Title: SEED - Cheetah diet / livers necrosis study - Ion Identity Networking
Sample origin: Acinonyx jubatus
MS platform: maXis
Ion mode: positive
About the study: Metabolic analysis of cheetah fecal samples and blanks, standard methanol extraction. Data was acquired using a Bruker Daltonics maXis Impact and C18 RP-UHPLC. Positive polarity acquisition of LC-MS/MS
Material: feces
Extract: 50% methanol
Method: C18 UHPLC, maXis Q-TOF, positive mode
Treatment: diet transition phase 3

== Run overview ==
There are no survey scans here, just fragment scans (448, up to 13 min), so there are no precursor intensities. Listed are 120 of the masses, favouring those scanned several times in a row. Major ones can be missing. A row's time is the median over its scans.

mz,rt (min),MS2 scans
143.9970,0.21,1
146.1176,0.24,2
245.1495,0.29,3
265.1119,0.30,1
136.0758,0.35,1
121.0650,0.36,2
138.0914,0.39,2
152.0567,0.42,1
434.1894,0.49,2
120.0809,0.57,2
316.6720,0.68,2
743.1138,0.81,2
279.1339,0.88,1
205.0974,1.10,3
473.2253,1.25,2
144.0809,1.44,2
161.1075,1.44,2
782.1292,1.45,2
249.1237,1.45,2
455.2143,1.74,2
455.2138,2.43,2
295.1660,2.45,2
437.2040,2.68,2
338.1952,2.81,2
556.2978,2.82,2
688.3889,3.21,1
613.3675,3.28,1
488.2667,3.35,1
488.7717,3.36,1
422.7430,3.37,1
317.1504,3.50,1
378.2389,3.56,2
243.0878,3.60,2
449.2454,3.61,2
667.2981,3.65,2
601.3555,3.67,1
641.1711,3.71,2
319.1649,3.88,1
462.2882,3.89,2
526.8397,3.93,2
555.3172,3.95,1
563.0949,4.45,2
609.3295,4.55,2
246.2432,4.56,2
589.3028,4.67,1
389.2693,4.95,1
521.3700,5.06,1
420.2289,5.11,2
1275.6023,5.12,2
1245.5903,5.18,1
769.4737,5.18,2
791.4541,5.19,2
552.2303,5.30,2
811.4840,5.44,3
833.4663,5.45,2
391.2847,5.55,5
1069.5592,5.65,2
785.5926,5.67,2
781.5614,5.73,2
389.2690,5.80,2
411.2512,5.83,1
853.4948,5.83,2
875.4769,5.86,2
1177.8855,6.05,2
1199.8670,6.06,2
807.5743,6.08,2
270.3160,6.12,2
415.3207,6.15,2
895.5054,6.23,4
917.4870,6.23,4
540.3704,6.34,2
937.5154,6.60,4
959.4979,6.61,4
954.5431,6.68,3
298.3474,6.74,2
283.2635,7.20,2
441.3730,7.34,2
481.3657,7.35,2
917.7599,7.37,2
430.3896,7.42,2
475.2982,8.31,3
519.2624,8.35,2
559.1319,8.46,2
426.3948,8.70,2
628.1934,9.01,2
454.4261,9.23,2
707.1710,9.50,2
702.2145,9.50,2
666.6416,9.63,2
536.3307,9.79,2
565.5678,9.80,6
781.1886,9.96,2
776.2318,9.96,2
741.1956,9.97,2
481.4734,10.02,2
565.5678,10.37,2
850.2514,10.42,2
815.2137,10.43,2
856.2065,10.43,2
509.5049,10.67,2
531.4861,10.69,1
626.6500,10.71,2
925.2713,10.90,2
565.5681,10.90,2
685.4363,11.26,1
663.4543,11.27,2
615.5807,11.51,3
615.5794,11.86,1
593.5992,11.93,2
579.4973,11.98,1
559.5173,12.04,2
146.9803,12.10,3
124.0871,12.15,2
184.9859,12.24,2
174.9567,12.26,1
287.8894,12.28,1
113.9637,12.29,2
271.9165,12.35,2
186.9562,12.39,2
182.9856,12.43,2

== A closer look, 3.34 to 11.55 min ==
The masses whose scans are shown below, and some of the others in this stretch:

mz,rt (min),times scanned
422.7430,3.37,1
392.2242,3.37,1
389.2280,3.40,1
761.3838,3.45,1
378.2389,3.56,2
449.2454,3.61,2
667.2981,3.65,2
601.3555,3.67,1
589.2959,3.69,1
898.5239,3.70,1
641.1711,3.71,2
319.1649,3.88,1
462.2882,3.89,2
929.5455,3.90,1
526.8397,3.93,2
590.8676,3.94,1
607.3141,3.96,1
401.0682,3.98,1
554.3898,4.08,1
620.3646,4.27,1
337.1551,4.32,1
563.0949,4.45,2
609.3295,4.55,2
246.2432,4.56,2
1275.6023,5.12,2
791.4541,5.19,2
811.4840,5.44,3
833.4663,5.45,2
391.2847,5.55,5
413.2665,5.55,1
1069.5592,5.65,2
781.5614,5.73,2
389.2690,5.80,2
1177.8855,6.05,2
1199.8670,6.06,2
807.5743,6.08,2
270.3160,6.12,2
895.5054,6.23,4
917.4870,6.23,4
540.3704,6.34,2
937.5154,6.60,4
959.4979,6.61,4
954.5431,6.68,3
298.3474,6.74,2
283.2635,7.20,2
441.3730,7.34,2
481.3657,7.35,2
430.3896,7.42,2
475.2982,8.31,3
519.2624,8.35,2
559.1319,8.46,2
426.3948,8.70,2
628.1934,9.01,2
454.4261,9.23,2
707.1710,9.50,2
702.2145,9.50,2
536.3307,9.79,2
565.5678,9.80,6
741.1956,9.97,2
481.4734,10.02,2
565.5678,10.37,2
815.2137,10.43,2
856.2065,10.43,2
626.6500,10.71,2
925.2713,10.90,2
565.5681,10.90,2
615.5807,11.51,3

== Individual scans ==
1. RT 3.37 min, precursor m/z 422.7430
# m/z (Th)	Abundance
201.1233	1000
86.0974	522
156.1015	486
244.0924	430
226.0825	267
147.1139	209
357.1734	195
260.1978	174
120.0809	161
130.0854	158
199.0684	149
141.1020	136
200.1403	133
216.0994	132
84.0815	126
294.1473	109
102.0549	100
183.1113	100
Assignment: Low-mass fragments fit 141.1020 C7H13N2O+, 120.0809 C8H10N+, 102.0549 C4H8NO2+. Often a marker: 120.0809 (phenylalanine immonium); isomers are possible.

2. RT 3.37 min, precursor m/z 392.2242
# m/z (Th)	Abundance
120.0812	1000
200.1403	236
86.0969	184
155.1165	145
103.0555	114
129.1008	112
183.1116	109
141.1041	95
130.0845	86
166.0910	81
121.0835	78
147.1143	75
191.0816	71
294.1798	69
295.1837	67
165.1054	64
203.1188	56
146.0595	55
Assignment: Low-mass fragments fit 120.0812 C8H10N+, 86.0969 C5H12N+. Often a marker: 120.0812 (phenylalanine immonium), 86.0969 (leucine or isoleucine immonium); isomers are possible.

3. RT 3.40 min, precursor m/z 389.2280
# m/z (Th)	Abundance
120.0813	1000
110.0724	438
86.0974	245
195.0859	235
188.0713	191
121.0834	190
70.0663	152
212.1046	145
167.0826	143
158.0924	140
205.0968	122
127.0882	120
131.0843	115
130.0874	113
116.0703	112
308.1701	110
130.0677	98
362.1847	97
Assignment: Ion formula probably C18H33N2O7+. This spectrum alone may not be enough to confirm it.

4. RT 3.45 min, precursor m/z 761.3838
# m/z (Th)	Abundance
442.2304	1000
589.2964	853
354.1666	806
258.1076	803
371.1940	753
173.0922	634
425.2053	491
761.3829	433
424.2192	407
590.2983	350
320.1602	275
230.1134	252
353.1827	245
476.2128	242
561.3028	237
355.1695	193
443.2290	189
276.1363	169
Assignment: C35H53N8O11+; most likely C35H52N8O11 as [M+H]+. No structure assigned. Class: Polypeptides.

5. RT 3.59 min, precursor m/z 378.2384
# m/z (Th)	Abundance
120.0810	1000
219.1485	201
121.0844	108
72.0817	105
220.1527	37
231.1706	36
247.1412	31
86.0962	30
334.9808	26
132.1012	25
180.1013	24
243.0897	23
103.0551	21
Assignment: C20H32N3O4+; most likely C20H31N3O4 as [M+H]+. No structure assigned.
Candidates for C20H31N3O4 [M+H]+, with the chance of each:
Phe-Val-Ile, CCC(C)C(NC(=O)C(NC(=O)C(N)Cc1ccccc1)C(C)C)C(=O)O, p=0.08
Phe-Val-Leu, CC(C)CC(NC(=O)C(NC(=O)C(N)Cc1ccccc1)C(C)C)C(=O)O, p=0.05
Phe-Ile-Val, CCC(C)C(NC(=O)C(N)Cc1ccccc1)C(=O)NC(C(=O)O)C(C)C, p=0.03
none of these, p=0.84

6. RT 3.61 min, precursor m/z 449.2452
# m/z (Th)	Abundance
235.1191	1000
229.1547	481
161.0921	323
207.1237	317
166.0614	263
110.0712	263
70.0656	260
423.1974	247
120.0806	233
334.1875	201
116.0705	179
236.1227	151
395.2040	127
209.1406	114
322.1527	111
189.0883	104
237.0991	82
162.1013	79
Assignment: Reads as magnesium adduct ion (MgC17H37N4O8+).

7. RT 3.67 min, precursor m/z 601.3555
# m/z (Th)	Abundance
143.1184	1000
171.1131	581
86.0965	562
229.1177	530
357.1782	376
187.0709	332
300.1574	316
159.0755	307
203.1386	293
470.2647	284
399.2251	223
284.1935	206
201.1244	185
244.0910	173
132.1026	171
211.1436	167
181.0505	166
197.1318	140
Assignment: Low-mass fragments fit 171.1131 C8H15N2O2+, 143.1184 C7H15N2O+, 132.1026 C6H14NO2+, 86.0965 C5H12N+. Often a marker: 86.0965 (leucine or isoleucine immonium); isomers are possible.

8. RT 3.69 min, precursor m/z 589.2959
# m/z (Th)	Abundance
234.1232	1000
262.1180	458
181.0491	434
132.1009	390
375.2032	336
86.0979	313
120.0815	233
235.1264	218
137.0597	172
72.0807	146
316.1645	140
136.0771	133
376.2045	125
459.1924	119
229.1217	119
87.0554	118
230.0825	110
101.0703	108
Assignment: Low-mass fragments fit 87.0554 C3H7N2O+, 72.0807 C4H10N+.

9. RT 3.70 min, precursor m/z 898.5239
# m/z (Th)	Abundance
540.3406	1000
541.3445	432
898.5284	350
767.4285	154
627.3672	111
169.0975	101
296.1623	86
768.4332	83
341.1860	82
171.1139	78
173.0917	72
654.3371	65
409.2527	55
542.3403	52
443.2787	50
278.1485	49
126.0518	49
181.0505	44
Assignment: Ion formula probably C41H72N9O13+.

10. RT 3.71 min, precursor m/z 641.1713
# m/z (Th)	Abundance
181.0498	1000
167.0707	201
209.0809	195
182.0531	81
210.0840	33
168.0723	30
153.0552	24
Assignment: Ion formula probably C28H33O17+.

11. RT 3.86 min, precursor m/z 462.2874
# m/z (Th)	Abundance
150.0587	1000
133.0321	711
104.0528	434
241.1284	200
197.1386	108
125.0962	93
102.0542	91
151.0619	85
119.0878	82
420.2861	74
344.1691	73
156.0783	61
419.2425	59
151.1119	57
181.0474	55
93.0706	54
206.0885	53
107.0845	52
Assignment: Low-mass fragments fit 151.1119 C10H15O+, 125.0962 C8H13O+.

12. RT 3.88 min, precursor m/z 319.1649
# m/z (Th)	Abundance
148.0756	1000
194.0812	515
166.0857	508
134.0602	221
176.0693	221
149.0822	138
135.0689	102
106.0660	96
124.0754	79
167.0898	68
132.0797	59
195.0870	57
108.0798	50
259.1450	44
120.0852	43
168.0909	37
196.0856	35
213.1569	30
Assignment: C17H23N2O4+; most likely C17H22N2O4 as [M+H]+. No structure assigned.

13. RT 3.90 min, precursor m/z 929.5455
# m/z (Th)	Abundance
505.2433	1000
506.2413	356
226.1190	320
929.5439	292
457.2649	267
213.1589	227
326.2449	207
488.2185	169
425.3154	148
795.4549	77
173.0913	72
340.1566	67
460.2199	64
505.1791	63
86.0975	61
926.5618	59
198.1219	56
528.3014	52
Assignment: C45H73N10O11+; most likely C45H72N10O11 as [M+H]+. No structure assigned.

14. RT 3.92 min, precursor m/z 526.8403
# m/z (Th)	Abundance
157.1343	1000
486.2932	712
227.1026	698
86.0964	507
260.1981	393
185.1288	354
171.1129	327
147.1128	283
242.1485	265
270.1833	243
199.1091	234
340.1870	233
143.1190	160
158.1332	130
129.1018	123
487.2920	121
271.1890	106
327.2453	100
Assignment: Low-mass fragments fit 171.1129 C8H15N2O2+, 147.1128 C6H15N2O2+, 86.0964 C5H12N+. Often a marker: 86.0964 (leucine or isoleucine immonium); isomers are possible.

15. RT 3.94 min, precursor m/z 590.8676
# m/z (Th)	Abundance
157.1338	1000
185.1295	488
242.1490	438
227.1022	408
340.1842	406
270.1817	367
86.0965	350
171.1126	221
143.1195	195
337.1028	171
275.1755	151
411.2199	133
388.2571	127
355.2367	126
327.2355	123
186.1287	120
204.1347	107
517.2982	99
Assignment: Low-mass fragments fit 171.1126 C8H15N2O2+, 157.1338 C8H17N2O+, 86.0965 C5H12N+. Often a marker: 86.0965 (leucine or isoleucine immonium); isomers are possible.

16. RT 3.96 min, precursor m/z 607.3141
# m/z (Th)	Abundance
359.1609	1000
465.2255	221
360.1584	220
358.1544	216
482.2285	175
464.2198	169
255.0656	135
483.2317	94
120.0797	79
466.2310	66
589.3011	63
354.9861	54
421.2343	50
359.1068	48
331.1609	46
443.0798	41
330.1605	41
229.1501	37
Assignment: C33H43N4O7+; most likely C33H42N4O7 as [M+H]+. No structure assigned.

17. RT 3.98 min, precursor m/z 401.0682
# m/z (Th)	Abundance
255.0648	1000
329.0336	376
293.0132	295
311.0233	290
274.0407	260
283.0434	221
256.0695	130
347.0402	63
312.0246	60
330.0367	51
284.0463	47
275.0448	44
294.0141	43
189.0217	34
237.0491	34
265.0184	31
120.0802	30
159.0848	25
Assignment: Ranked ion formulas (unconfirmed): C14H18N4O6PS+, score 0.09.

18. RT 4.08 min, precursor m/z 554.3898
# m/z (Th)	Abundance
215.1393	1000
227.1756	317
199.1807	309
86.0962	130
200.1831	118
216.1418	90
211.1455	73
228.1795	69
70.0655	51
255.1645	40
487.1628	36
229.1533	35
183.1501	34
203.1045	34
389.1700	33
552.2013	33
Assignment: C28H52N5O6+; most likely C28H51N5O6 as [M+H]+. No structure assigned.

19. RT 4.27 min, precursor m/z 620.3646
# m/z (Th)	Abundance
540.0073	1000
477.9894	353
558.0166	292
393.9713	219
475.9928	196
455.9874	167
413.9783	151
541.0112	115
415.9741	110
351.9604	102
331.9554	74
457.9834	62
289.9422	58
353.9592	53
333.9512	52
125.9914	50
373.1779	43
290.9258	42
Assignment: The ion is C31H50N5O8+. This scan alone may not settle the call. Much of the strong signal is not assigned to this ion.

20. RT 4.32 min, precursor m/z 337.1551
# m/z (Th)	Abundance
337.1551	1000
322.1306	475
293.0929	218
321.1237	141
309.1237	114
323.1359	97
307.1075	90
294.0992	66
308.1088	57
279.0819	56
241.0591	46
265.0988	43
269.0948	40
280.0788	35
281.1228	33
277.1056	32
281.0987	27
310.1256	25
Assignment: Mass differences fit C2H4 to 309.1237. C20H21N2O3+; most likely C20H20N2O3 as [M+H]+. No structure assigned.

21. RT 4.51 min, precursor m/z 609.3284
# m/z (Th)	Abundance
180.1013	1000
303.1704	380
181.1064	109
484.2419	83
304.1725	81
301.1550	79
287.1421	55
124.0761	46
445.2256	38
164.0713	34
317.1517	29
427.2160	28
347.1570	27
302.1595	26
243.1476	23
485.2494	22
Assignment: C33H45N4O7+; most likely C33H44N4O7 as [M+H]+. No structure assigned.

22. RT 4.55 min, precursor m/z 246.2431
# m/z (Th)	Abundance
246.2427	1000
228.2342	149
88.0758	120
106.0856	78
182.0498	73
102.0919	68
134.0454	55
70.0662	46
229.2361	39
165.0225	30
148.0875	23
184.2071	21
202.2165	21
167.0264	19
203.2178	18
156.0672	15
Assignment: The ion is C14H32NO2+. This scan alone may not settle the call.

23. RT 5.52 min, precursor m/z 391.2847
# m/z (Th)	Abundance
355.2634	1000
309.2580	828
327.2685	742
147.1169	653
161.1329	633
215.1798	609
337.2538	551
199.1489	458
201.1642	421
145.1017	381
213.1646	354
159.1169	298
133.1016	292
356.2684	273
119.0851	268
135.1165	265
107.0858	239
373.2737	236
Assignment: Level 2: 12-Ketolithocholic acid | C24H38O4 | [M+H]+ | CC(CCC(=O)O)C1CCC2C3CCC4CC(O)CCC4(C)C3CC(=O)C12C

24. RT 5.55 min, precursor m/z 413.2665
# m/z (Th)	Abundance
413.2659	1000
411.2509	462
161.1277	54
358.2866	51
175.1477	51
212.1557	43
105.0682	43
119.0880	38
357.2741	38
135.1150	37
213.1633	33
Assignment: Comes out with scan 23, and together they fit one molecule, C24H38O4, as [M+H]+ there and [M+Na]+ here. So this ion is probably C24H38NaO4+.

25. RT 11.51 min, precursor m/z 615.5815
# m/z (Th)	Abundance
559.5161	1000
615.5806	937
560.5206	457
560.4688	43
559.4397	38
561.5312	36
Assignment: Likely inorganic or metal-containing ion. This scan alone may not settle the call.

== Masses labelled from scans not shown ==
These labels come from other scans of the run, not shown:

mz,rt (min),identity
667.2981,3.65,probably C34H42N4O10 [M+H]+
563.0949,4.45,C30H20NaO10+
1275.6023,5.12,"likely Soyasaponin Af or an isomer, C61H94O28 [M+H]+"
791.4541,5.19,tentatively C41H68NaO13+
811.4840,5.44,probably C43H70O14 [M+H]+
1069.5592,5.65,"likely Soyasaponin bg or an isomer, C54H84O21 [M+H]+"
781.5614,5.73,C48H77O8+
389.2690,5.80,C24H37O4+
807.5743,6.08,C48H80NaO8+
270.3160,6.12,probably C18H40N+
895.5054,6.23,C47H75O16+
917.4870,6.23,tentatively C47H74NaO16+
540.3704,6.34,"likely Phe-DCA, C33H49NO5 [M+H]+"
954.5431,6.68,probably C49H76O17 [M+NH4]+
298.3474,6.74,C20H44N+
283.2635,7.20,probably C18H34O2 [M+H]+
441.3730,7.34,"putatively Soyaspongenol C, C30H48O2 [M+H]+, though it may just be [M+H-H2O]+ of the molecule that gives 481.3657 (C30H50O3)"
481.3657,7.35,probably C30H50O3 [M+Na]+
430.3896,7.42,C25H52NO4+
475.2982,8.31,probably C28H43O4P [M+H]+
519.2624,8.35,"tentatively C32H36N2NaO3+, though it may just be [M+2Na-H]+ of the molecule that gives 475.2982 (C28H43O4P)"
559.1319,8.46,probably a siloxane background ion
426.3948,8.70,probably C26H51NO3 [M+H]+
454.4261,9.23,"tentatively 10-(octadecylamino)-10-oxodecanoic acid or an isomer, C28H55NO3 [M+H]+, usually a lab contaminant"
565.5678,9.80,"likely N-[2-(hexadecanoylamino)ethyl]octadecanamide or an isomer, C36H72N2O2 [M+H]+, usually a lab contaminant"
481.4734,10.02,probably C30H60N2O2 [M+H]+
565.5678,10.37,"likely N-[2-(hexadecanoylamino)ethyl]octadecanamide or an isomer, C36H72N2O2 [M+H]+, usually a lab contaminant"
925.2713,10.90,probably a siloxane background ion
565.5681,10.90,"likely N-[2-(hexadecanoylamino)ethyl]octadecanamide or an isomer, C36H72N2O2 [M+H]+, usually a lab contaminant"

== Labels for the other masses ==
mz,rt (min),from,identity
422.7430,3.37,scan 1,unknown
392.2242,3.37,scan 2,unknown
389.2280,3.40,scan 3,tentatively C18H33N2O7+
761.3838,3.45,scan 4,probably C35H52N8O11 [M+H]+
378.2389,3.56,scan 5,probably C20H31N3O4 [M+H]+
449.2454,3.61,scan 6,probably a magnesium adduct ion
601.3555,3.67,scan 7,unknown
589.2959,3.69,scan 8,unknown
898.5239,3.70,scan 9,tentatively C41H72N9O13+
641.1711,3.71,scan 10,tentatively C28H33O17+
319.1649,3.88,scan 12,probably C17H22N2O4 [M+H]+
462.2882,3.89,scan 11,unknown
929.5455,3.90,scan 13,probably C45H72N10O11 [M+H]+
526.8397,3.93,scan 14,unknown
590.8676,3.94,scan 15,unknown
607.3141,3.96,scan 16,probably C33H42N4O7 [M+H]+
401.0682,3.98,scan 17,unknown
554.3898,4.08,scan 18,probably C28H51N5O6 [M+H]+
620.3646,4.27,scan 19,probably C31H50N5O8+ (the spectrum may be mixed)
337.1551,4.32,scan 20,probably C20H20N2O3 [M+H]+
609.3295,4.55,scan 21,probably C33H44N4O7 [M+H]+
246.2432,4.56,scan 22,probably C14H32NO2+
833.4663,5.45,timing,probably [M+Na]+ of the molecule that gives 811.4840 (C43H70O14)
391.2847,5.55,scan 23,"putatively 12-Ketolithocholic acid, C24H38O4 [M+H]+"
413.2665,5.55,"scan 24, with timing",probably [M+Na]+ of the molecule that gives 391.2847 (putatively 12-Ketolithocholic acid)
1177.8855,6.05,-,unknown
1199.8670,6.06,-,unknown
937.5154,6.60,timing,probably [M+H]+ of the molecule that gives 954.5431 (C49H76O17)
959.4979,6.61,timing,probably [M+Na]+ of the molecule that gives 954.5431 (C49H76O17)
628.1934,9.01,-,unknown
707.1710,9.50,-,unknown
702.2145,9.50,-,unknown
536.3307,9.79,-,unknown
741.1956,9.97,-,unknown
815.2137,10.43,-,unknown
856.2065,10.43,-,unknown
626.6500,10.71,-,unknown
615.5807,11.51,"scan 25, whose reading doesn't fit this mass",unknown

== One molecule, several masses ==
- At 5.44 min, 2 masses probably come from one molecule, C43H70O14: 811.4840 [M+H]+ and 833.4663 [M+Na]+.
- At 5.55 min, 2 masses probably come from one molecule, putatively 12-Ketolithocholic acid (C24H38O4): 391.2847 [M+H]+ and 413.2665 [M+Na]+.
- At 6.68 min, 3 masses probably come from one molecule, C49H76O17: 954.5431 [M+NH4]+, 937.5154 [M+H]+ and 959.4979 [M+Na]+.